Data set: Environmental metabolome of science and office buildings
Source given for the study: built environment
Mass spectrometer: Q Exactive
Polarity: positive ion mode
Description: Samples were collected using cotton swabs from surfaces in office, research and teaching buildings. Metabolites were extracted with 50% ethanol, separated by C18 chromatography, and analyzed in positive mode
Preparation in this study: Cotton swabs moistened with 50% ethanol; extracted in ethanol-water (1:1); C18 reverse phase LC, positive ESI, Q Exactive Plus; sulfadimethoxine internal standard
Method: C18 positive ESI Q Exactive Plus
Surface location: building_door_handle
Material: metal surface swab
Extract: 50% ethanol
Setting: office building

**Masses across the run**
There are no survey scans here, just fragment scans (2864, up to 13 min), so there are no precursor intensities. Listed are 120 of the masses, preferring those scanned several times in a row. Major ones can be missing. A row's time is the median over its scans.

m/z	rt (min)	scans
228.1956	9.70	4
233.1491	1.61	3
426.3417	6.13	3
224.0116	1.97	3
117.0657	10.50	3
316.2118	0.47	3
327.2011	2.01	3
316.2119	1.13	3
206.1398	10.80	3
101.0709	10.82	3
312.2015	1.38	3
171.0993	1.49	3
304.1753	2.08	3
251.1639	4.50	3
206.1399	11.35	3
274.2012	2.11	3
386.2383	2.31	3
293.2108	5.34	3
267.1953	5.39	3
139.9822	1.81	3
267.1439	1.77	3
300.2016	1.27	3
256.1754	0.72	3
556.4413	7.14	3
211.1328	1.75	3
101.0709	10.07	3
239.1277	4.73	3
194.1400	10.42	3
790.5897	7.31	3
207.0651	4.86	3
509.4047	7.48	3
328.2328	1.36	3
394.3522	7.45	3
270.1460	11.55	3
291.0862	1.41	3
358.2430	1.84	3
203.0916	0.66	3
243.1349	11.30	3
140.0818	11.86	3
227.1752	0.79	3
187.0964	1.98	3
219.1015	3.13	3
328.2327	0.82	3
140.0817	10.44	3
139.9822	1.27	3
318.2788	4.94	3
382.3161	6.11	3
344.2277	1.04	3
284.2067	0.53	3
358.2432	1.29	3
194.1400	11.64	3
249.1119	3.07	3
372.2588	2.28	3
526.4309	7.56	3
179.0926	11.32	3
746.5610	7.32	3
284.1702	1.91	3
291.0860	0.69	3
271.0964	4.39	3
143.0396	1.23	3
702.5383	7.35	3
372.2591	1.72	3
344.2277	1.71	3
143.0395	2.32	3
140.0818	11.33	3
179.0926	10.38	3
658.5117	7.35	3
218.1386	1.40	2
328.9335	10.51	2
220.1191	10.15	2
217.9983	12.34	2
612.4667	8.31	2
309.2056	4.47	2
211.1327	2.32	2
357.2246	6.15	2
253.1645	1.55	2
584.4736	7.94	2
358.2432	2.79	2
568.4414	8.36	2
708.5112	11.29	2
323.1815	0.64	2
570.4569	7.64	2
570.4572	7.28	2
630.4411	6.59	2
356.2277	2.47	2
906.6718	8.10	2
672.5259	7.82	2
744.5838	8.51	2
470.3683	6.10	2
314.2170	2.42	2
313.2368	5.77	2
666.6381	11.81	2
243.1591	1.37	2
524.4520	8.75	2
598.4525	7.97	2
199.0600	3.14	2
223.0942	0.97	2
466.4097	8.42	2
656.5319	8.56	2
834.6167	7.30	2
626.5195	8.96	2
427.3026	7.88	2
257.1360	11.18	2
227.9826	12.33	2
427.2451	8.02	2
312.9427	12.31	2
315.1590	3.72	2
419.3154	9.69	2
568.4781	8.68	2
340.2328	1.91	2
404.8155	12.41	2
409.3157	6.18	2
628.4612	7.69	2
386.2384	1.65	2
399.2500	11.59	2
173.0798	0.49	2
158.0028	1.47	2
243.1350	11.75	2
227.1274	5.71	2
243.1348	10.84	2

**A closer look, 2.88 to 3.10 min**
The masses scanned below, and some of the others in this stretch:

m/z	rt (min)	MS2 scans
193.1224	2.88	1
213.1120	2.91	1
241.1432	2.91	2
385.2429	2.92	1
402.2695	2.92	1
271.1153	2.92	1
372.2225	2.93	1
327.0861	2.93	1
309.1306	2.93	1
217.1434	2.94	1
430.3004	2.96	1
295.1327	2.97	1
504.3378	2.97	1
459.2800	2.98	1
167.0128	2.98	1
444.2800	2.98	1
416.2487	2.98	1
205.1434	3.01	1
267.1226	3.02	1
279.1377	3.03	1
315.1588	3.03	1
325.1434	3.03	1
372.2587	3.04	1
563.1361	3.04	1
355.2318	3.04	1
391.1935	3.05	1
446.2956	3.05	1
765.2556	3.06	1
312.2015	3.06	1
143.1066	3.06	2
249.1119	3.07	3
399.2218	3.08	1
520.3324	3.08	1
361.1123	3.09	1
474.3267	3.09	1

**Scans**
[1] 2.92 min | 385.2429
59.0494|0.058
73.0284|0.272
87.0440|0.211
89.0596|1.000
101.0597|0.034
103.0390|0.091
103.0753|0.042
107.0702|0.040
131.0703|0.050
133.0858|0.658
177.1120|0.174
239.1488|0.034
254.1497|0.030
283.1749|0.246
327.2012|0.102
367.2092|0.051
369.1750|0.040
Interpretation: C17H37O9+; most likely C17H36O9 as [M+H]+. No structure assigned. Estimated probability 0.94.
Ranked candidates for C17H36O9 [M+H]+: COCCOCCOCCOCCOCCOCCOCCOCCO: 15%; CC(CO)OCCOCCOCCOCCOCCOCCOCCO (in silico): 8%; CC(O)COCCOCCOCCOCCOCCOCCOCCO: 5%; OCCCOCCOCCOCCOCCOCCOCCOCCO (in silico): 3%; not listed: 69%
Fragment ions: m/z 59.0494 C3H7O+; m/z 73.0284 C3H5O2+; m/z 87.0440 C4H7O2+; m/z 89.0596 C4H9O2+; m/z 103.0390 C4H7O3+; m/z 103.0753 C5H11O2+; m/z 131.0703 C6H11O3+; m/z 133.0858 C6H13O3+; m/z 177.1120 C8H17O4+; m/z 283.1749 C12H27O7+ loss of C5H10O2; m/z 327.2012 C14H31O8+ loss of C3H6O

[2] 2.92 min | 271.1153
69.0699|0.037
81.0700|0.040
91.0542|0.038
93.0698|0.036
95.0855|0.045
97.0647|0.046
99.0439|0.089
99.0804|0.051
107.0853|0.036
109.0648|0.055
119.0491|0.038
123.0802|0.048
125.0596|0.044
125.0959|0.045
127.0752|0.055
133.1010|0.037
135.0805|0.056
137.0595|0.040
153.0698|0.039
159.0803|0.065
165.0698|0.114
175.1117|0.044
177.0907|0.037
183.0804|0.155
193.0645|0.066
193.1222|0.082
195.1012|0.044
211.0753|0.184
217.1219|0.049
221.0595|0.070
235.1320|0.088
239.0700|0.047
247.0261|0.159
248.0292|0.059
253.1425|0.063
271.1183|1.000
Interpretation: By mass alone: 135.0805 C9H11O+, 133.1010 C10H13+, 127.0752 C7H11O2+, 125.0959 C8H13O+, 109.0648 C7H9O+, 107.0853 C8H11+, 99.0804 C6H11O+, 99.0439 C5H7O2+, 97.0647 C6H9O+, 95.0855 C7H11+, 93.0698 C7H9+, 91.0542 C7H7+, 81.0700 C6H9+, 69.0699 C5H9+.

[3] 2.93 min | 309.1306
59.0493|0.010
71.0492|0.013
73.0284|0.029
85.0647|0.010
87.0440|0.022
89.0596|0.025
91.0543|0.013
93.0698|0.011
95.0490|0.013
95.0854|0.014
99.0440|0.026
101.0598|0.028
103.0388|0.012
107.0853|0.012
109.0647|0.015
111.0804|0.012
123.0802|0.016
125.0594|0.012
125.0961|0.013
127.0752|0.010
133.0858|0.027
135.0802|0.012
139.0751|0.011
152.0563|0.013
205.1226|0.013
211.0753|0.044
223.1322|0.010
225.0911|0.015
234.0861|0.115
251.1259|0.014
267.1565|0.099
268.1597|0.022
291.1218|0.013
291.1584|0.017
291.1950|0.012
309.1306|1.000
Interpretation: Tentative composition C14H22NaO6+. A better scan would help confirm this. Estimated probability 0.87.
Fragment ions: m/z 59.0493 C3H7O+; m/z 71.0492 C4H7O+; m/z 73.0284 C3H5O2+; m/z 85.0647 C5H9O+; m/z 87.0440 C4H7O2+; m/z 89.0596 C4H9O2+; m/z 91.0543 C7H7+; m/z 93.0698 C7H9+; m/z 95.0490 C6H7O+; m/z 95.0854 C7H11+; m/z 99.0440 C5H7O2+; m/z 101.0598 C5H9O2+; m/z 103.0388 C4H7O3+; m/z 107.0853 C8H11+; m/z 109.0647 C7H9O+; m/z 111.0804 C7H11O+ loss of C7H11NaO5; m/z 123.0802 C8H11O+ loss of C6H11NaO5; m/z 125.0594 C7H9O2+ loss of C7H13NaO4; m/z 125.0961 C8H13O+ loss of C6H9NaO5; m/z 127.0752 C7H11O2+ loss of C7H11NaO4; m/z 133.0858 C6H13O3+ loss of C8H9NaO3; m/z 135.0802 C9H11O+ loss of C5H11NaO5; m/z 139.0751 C8H11O2+ loss of C6H11NaO4; m/z 205.1226 C13H17O2+; m/z 223.1322 C13H19O3+ loss of CH3NaO3; m/z 234.0861 C11H15NaO4+•; m/z 251.1259 C12H20NaO4+ loss of C2H2O2; m/z 309.1306 C14H22NaO6+ precursor

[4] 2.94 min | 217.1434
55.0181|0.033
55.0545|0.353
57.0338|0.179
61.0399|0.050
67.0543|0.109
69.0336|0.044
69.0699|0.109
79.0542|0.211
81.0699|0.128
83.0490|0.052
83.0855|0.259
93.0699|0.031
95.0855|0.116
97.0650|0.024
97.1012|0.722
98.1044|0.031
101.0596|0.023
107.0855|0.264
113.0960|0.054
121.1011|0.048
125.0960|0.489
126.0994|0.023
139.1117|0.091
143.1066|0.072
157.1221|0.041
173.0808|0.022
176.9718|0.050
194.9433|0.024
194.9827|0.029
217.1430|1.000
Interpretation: Tentatively the lipid MG 8:0;O (C11H22O5, [M+H-H2O]+). Estimated probability 0.77.
Fragment ions: m/z 55.0181 C3H3O+ loss of C8H18O3; m/z 55.0545 C4H7+ loss of C7H14O4; m/z 57.0338 C3H5O+ loss of C8H16O3; m/z 67.0543 C5H7+ loss of C6H14O4; m/z 69.0336 C4H5O+ loss of C7H16O3; m/z 69.0699 C5H9+ loss of C6H12O4; m/z 79.0542 C6H7+; m/z 81.0699 C6H9+ loss of C5H12O4; m/z 83.0490 C5H7O+ loss of C6H14O3; m/z 83.0855 C6H11+ loss of C5H10O4; m/z 93.0699 C7H9+; m/z 95.0855 C7H11+ loss of C4H10O4; m/z 97.1012 C7H13+ loss of C4H8O4; m/z 107.0855 C8H11+; m/z 113.0960 C7H13O+ loss of C4H8O3; m/z 121.1011 C9H13+; m/z 125.0960 C8H13O+ loss of C3H8O3; m/z 139.1117 C9H15O+ loss of C2H6O3; m/z 143.1066 C8H15O2+ loss of C3H6O2; m/z 157.1221 C9H17O2+ loss of C2H4O2; m/z 217.1430 C11H21O4+ precursor

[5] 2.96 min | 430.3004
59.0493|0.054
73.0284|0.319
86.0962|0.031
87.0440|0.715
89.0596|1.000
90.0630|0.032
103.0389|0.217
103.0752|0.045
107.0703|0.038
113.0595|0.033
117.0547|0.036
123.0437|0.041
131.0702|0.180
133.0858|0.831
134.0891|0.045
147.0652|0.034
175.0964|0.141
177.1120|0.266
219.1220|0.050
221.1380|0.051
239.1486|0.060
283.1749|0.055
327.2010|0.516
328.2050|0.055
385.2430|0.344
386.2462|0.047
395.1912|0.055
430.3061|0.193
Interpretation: Tentative composition C19H44NO9+. Estimated probability 0.68.
Ranked candidates for C19H40O9 [M+NH4]+: CC(C)OCCOCCOCCOCCOCCOCCOCCOCCO: 12%; CCCOCCOCCOCCOCCOCCOCCOCCOCCO: 4%; not listed: 84%
Fragment ions: m/z 59.0493 C3H7O+; m/z 73.0284 C3H5O2+; m/z 87.0440 C4H7O2+; m/z 89.0596 C4H9O2+; m/z 103.0389 C4H7O3+; m/z 103.0752 C5H11O2+; m/z 123.0437 C7H7O2+; m/z 131.0702 C6H11O3+; m/z 133.0858 C6H13O3+; m/z 175.0964 C8H15O4+; m/z 177.1120 C8H17O4+; m/z 219.1220 C10H19O5+; m/z 221.1380 C10H21O5+; m/z 239.1486 C10H23O6+ loss of C9H21NO3; m/z 283.1749 C12H27O7+ loss of C7H17NO2; m/z 327.2010 C14H31O8+ loss of C5H13NO; m/z 385.2430 C17H37O9+ loss of C2H7N

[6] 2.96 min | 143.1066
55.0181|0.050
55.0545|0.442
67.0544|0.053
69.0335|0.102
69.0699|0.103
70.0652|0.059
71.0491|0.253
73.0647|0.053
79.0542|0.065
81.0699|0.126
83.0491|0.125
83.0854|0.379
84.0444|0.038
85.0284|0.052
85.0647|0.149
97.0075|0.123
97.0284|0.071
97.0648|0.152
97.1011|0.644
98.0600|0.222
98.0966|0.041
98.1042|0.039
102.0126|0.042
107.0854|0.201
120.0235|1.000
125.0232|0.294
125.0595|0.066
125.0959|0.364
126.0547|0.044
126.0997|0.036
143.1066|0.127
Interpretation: Ion formula C8H15O2+; adduct and structure open. Possibly formed in the source. Estimated probability 1.00.
Fragment ions: m/z 55.0181 C3H3O+ loss of C5H12O; m/z 55.0545 C4H7+ loss of C4H8O2; m/z 67.0544 C5H7+ loss of C3H8O2; m/z 69.0335 C4H5O+ loss of C4H10O; m/z 69.0699 C5H9+ loss of C3H6O2; m/z 71.0491 C4H7O+ loss of C4H8O; m/z 73.0647 C4H9O+ loss of C4H6O; m/z 79.0542 C6H7+; m/z 81.0699 C6H9+ loss of C2H6O2; m/z 83.0491 C5H7O+ loss of C3H8O; m/z 83.0854 C6H11+ loss of C2H4O2; m/z 85.0284 C4H5O2+ loss of C4H10; m/z 85.0647 C5H9O+ loss of C3H6O; m/z 97.0648 C6H9O+ loss of C2H6O; m/z 97.1011 C7H13+ loss of CH2O2; m/z 107.0854 C8H11+ loss of 2 H2O; m/z 125.0959 C8H13O+ loss of H2O; m/z 143.1066 C8H15O2+ precursor

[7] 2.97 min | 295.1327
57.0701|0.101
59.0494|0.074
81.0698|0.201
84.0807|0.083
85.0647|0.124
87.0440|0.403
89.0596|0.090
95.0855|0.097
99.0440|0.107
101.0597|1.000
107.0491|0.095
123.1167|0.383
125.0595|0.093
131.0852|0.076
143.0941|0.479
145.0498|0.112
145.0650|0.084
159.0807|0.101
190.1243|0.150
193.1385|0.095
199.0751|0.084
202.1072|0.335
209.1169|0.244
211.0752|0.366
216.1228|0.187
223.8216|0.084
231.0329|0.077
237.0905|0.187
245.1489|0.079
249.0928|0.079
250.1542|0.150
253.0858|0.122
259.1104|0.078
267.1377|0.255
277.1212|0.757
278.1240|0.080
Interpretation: Tentative composition C19H19O3+. Estimated probability 0.87.
Ranked candidates for C19H18O3 [M+H]+: Tanshinone Iia, Cc1coc2c1C(=O)C(=O)c1c-2ccc2c1CCCC2(C)C: 21%; O=C1C=CCCc2ccc(O)c(c2)-c2cc(ccc2O)CC1: 4%; not listed: 75%
Fragment ions: m/z 57.0701 C4H9+; m/z 59.0494 C3H7O+; m/z 81.0698 C6H9+; m/z 85.0647 C5H9O+; m/z 87.0440 C4H7O2+; m/z 95.0855 C7H11+; m/z 99.0440 C5H7O2+ loss of C14H12O; m/z 101.0597 C5H9O2+ loss of C14H10O; m/z 107.0491 C7H7O+ loss of C12H12O2; m/z 125.0595 C7H9O2+ loss of C12H10O; m/z 131.0852 C10H11+ loss of C9H8O3; m/z 145.0650 C10H9O+ loss of C9H10O2; m/z 159.0807 C11H11O+ loss of C8H8O2; m/z 199.0751 C13H11O2+ loss of C6H8O; m/z 211.0752 C14H11O2+ loss of C5H8O; m/z 237.0905 C16H13O2+ loss of C3H6O; m/z 253.0858 C16H13O3+ loss of C3H6; m/z 267.1377 C18H19O2+ loss of CO; m/z 277.1212 C19H17O2+ loss of H2O

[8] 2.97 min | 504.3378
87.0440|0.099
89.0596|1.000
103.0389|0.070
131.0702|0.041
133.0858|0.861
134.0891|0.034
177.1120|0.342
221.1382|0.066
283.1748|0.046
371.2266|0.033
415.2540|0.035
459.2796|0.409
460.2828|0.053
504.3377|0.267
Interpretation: Tentatively CCOCCOCCOCCOCCOCCOCCOCCOCCOCCOCCO (C22H46O11, [M+NH4]+). Estimated probability 0.64.
Ranked candidates for C22H46O11 [M+NH4]+: CCOCCOCCOCCOCCOCCOCCOCCOCCOCCOCCO: 64%; OCCOCCOCCOCCOCCCCOCCOCCOCCOCCOCCO: 3%; not listed: 33%
Fragment ions: m/z 87.0440 C4H7O2+; m/z 89.0596 C4H9O2+; m/z 103.0389 C4H7O3+; m/z 131.0702 C6H11O3+; m/z 133.0858 C6H13O3+; m/z 177.1120 C8H17O4+; m/z 221.1382 C10H21O5+; m/z 283.1748 C12H27O7+; m/z 459.2796 C20H43O11+ loss of C2H7N; m/z 504.3377 C22H50NO11+ precursor

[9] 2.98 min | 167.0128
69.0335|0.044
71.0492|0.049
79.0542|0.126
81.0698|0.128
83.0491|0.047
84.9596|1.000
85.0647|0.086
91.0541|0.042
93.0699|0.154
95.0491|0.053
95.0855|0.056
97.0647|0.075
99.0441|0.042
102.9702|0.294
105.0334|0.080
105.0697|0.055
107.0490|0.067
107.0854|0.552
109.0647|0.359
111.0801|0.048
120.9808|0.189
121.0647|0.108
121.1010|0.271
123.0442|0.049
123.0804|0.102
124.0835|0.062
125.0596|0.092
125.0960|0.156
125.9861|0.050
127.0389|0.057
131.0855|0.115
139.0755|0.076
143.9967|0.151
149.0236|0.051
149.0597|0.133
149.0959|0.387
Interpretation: Likely calcium adduct ion: CaC5H7N2O2+. Estimated probability 0.54.

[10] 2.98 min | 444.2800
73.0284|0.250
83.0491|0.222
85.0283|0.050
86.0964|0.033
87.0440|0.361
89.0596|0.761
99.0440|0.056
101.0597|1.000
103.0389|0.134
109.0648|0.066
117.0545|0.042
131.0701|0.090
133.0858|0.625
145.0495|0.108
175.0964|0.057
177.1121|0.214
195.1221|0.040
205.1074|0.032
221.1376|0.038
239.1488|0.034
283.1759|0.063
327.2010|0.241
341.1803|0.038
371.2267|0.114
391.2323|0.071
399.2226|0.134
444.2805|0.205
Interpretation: C19H42NO10+; most likely C19H38O10 as [M+NH4]+. No structure assigned. Estimated probability 0.78.
Fragment ions: m/z 73.0284 C3H5O2+; m/z 83.0491 C5H7O+; m/z 85.0283 C4H5O2+; m/z 87.0440 C4H7O2+; m/z 89.0596 C4H9O2+; m/z 99.0440 C5H7O2+; m/z 101.0597 C5H9O2+; m/z 103.0389 C4H7O3+; m/z 109.0648 C7H9O+; m/z 117.0545 C5H9O3+; m/z 131.0701 C6H11O3+; m/z 133.0858 C6H13O3+; m/z 145.0495 C6H9O4+; m/z 175.0964 C8H15O4+; m/z 177.1121 C8H17O4+; m/z 283.1759 C12H27O7+ loss of C7H15NO3; m/z 327.2010 C14H31O8+ loss of C5H11NO2; m/z 371.2267 C16H35O9+ loss of C3H7NO; m/z 391.2323 C19H35O8+ loss of 2 H2O + NH3; m/z 399.2226 C17H35O10+ loss of C2H7N; m/z 444.2805 C19H42NO10+ precursor

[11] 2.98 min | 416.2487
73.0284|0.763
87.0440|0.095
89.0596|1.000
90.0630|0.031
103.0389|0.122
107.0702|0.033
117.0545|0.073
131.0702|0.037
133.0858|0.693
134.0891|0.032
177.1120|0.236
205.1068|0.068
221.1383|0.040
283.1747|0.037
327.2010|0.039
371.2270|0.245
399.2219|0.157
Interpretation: C17H38NO10+; most likely C17H34O10 as [M+NH4]+. No structure assigned. Estimated probability 0.87. Class: Carboxylic acids and derivatives.
Ranked candidates for C17H34O10 [M+NH4]+: O=COCCOCCOCCOCCOCCOCCOCCOCCO (in silico): 21%; not listed: 79%
Fragment ions: m/z 73.0284 C3H5O2+; m/z 87.0440 C4H7O2+; m/z 89.0596 C4H9O2+; m/z 103.0389 C4H7O3+; m/z 117.0545 C5H9O3+; m/z 133.0858 C6H13O3+; m/z 177.1120 C8H17O4+; m/z 205.1068 C9H17O5+; m/z 371.2270 C16H35O9+ loss of CH3NO; m/z 399.2219 C17H35O10+ loss of NH3

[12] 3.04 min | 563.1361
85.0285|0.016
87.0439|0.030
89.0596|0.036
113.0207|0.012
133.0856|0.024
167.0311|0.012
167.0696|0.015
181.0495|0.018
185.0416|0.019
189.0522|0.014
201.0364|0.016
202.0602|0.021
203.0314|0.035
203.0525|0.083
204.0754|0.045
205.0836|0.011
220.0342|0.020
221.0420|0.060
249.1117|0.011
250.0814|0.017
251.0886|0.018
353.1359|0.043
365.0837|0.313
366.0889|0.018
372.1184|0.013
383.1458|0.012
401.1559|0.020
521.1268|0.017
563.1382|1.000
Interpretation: [M+Na]+ of C24H28O14; a weak lead is COc1cc(C(=O)OCC2OC(Oc3c(OC)cc(C(=O)O)cc3OC)C(O)C(O)C2O)cc(OC)c1O or something close to it. Estimated probability 0.52. Class: Tannins.
Fragment ions: m/z 85.0285 C4H5O2+; m/z 87.0439 C4H7O2+; m/z 89.0596 C4H9O2+; m/z 133.0856 C6H13O3+; m/z 167.0696 C9H11O3+; m/z 181.0495 C9H9O4+; m/z 185.0416 C6H10NaO5+; m/z 189.0522 C9H10NaO3+; m/z 201.0364 C6H10NaO6+; m/z 203.0314 C9H8NaO4+; m/z 203.0525 C6H12NaO6+; m/z 204.0754 C10H13NaO3+•; m/z 221.0420 C9H10NaO5+; m/z 251.0886 C11H16NaO5+; m/z 353.1359 C19H22NaO5+; m/z 365.0837 C15H18NaO9+ loss of C9H10O5; m/z 401.1559 C20H26NaO7+ loss of C4H2O7; m/z 521.1268 C22H26NaO13+ loss of C2H2O; m/z 563.1382 C24H28NaO14+ precursor

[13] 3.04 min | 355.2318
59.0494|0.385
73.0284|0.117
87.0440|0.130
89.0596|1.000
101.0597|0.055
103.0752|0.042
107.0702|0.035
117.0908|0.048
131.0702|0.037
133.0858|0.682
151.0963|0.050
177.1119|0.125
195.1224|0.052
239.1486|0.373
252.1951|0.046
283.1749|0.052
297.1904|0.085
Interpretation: C16H35O8+; most likely C16H34O8 as [M+H]+. No structure assigned. Estimated probability 0.94. Class: Organooxygen compounds.
Ranked candidates for C16H34O8 [M+H]+: COCCOCCOCCOCCOCCOCCOCCOC: 23%; COCCOCCOCCOCCOCCOCCOCCCO: 5%; not listed: 72%
Fragment ions: m/z 59.0494 C3H7O+; m/z 73.0284 C3H5O2+; m/z 87.0440 C4H7O2+; m/z 89.0596 C4H9O2+; m/z 101.0597 C5H9O2+; m/z 103.0752 C5H11O2+; m/z 117.0908 C6H13O2+; m/z 133.0858 C6H13O3+; m/z 151.0963 C6H15O4+; m/z 177.1119 C8H17O4+ loss of C8H18O4; m/z 195.1224 C8H19O5+ loss of C8H16O3; m/z 239.1486 C10H23O6+ loss of C6H12O2; m/z 283.1749 C12H27O7+ loss of C4H8O; m/z 297.1904 C13H29O7+ loss of C3H6O

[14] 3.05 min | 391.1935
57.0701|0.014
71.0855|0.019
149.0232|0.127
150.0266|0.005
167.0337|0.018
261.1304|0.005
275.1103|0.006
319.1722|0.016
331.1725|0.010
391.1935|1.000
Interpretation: Tentative composition C16H32NaO9+. Another ion of the same compound would help confirm this. Estimated probability 0.51.
Fragment ions: m/z 57.0701 C4H9+; m/z 71.0855 C5H11+; m/z 149.0232 C8H5O3+; m/z 167.0337 C8H7O4+; m/z 261.1304 C10H22NaO6+ loss of C6H10O3; m/z 275.1103 C10H20NaO7+ loss of C6H12O2; m/z 319.1722 C13H28NaO7+ loss of C3H4O2; m/z 331.1725 C14H28NaO7+ loss of C2H4O2; m/z 391.1935 C16H32NaO9+ precursor

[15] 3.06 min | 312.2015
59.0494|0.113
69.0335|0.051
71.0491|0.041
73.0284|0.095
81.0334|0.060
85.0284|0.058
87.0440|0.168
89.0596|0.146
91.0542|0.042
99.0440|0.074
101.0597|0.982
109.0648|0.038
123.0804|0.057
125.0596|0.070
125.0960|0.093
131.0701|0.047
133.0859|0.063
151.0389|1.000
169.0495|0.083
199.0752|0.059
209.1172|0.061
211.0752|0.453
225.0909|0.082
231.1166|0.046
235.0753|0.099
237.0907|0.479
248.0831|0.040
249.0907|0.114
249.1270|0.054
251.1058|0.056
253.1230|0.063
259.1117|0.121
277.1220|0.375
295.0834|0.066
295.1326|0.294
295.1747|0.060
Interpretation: Tentative composition C13H30NO7+. The call may need more than this one scan. Estimated probability 0.58.
Ranked candidates for C13H26O7 [M+NH4]+: CCOC(=O)CCOCCOCCOCCOCCO: 26%; not listed: 74%
Fragment ions: m/z 59.0494 C3H7O+; m/z 69.0335 C4H5O+; m/z 71.0491 C4H7O+; m/z 73.0284 C3H5O2+; m/z 81.0334 C5H5O+; m/z 85.0284 C4H5O2+; m/z 87.0440 C4H7O2+; m/z 89.0596 C4H9O2+; m/z 91.0542 C7H7+; m/z 99.0440 C5H7O2+; m/z 101.0597 C5H9O2+; m/z 123.0804 C8H11O+; m/z 125.0596 C7H9O2+; m/z 125.0960 C8H13O+; m/z 131.0701 C6H11O3+; m/z 133.0859 C6H13O3+ loss of C7H17NO4; m/z 151.0389 C8H7O3+; m/z 169.0495 C8H9O4+; m/z 209.1172 C12H17O3+; m/z 295.1747 C13H27O7+ loss of NH3

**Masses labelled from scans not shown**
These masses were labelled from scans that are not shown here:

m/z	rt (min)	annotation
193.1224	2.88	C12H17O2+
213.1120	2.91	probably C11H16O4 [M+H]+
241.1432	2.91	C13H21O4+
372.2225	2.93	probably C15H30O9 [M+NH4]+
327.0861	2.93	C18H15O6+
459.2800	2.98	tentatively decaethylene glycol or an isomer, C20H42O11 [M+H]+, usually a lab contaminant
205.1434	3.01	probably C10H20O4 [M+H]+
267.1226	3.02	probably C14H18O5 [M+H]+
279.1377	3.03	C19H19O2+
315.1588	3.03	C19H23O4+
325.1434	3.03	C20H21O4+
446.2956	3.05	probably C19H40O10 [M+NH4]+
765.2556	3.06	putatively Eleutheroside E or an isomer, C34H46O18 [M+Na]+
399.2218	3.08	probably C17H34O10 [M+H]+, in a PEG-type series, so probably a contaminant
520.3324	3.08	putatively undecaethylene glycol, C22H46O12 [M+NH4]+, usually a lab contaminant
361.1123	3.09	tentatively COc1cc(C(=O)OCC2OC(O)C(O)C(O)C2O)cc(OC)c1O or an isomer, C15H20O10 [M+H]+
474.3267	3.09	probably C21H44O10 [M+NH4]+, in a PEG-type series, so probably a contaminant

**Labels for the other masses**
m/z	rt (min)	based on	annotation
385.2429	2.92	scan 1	probably C17H36O9 [M+H]+
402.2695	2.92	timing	probably [M+NH4]+ of the molecule that gives 385.2429 (C17H36O9)
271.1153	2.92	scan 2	unknown
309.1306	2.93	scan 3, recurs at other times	tentatively C14H22NaO6+ (perhaps background, or a peak's tail)
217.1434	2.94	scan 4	tentatively MG 8:0;O, C11H22O5 [M+H-H2O]+
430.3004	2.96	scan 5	tentatively C19H44NO9+
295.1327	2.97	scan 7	tentatively C19H19O3+
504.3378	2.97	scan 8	tentatively CCOCCOCCOCCOCCOCCOCCOCCOCCOCCOCCO, C22H46O11 [M+NH4]+, usually a lab contaminant
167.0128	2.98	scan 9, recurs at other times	probably a calcium adduct ion (perhaps background, or a peak's tail)
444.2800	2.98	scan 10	probably C19H38O10 [M+NH4]+, in a PEG-type series, so probably a contaminant
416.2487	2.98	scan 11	probably C17H34O10 [M+NH4]+
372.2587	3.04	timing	probably [M+NH4]+ of the molecule that gives 355.2318 (C16H34O8)
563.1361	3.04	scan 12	tentatively COc1cc(C(=O)OCC2OC(Oc3c(OC)cc(C(=O)O)cc3OC)C(O)C(O)C2O)cc(OC)c1O or an isomer, C24H28O14 [M+Na]+
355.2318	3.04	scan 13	probably C16H34O8 [M+H]+
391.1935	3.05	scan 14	tentatively C16H32NaO9+
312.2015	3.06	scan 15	tentatively C13H30NO7+
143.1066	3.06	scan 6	C8H15O2+
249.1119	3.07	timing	probably [M+H-H2O]+ of the molecule that gives 267.1226 (C14H18O5)

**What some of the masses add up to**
- At 2.92 min, 2 masses probably come from one molecule, C17H36O9: 385.2429 [M+H]+ and 402.2695 [M+NH4]+.
- At 3.02 min, 2 masses probably come from one molecule, C14H18O5: 267.1226 [M+H]+ and 249.1119 [M+H-H2O]+.
- At 3.04 min, 2 masses probably come from one molecule, C16H34O8: 355.2318 [M+H]+ and 372.2587 [M+NH4]+.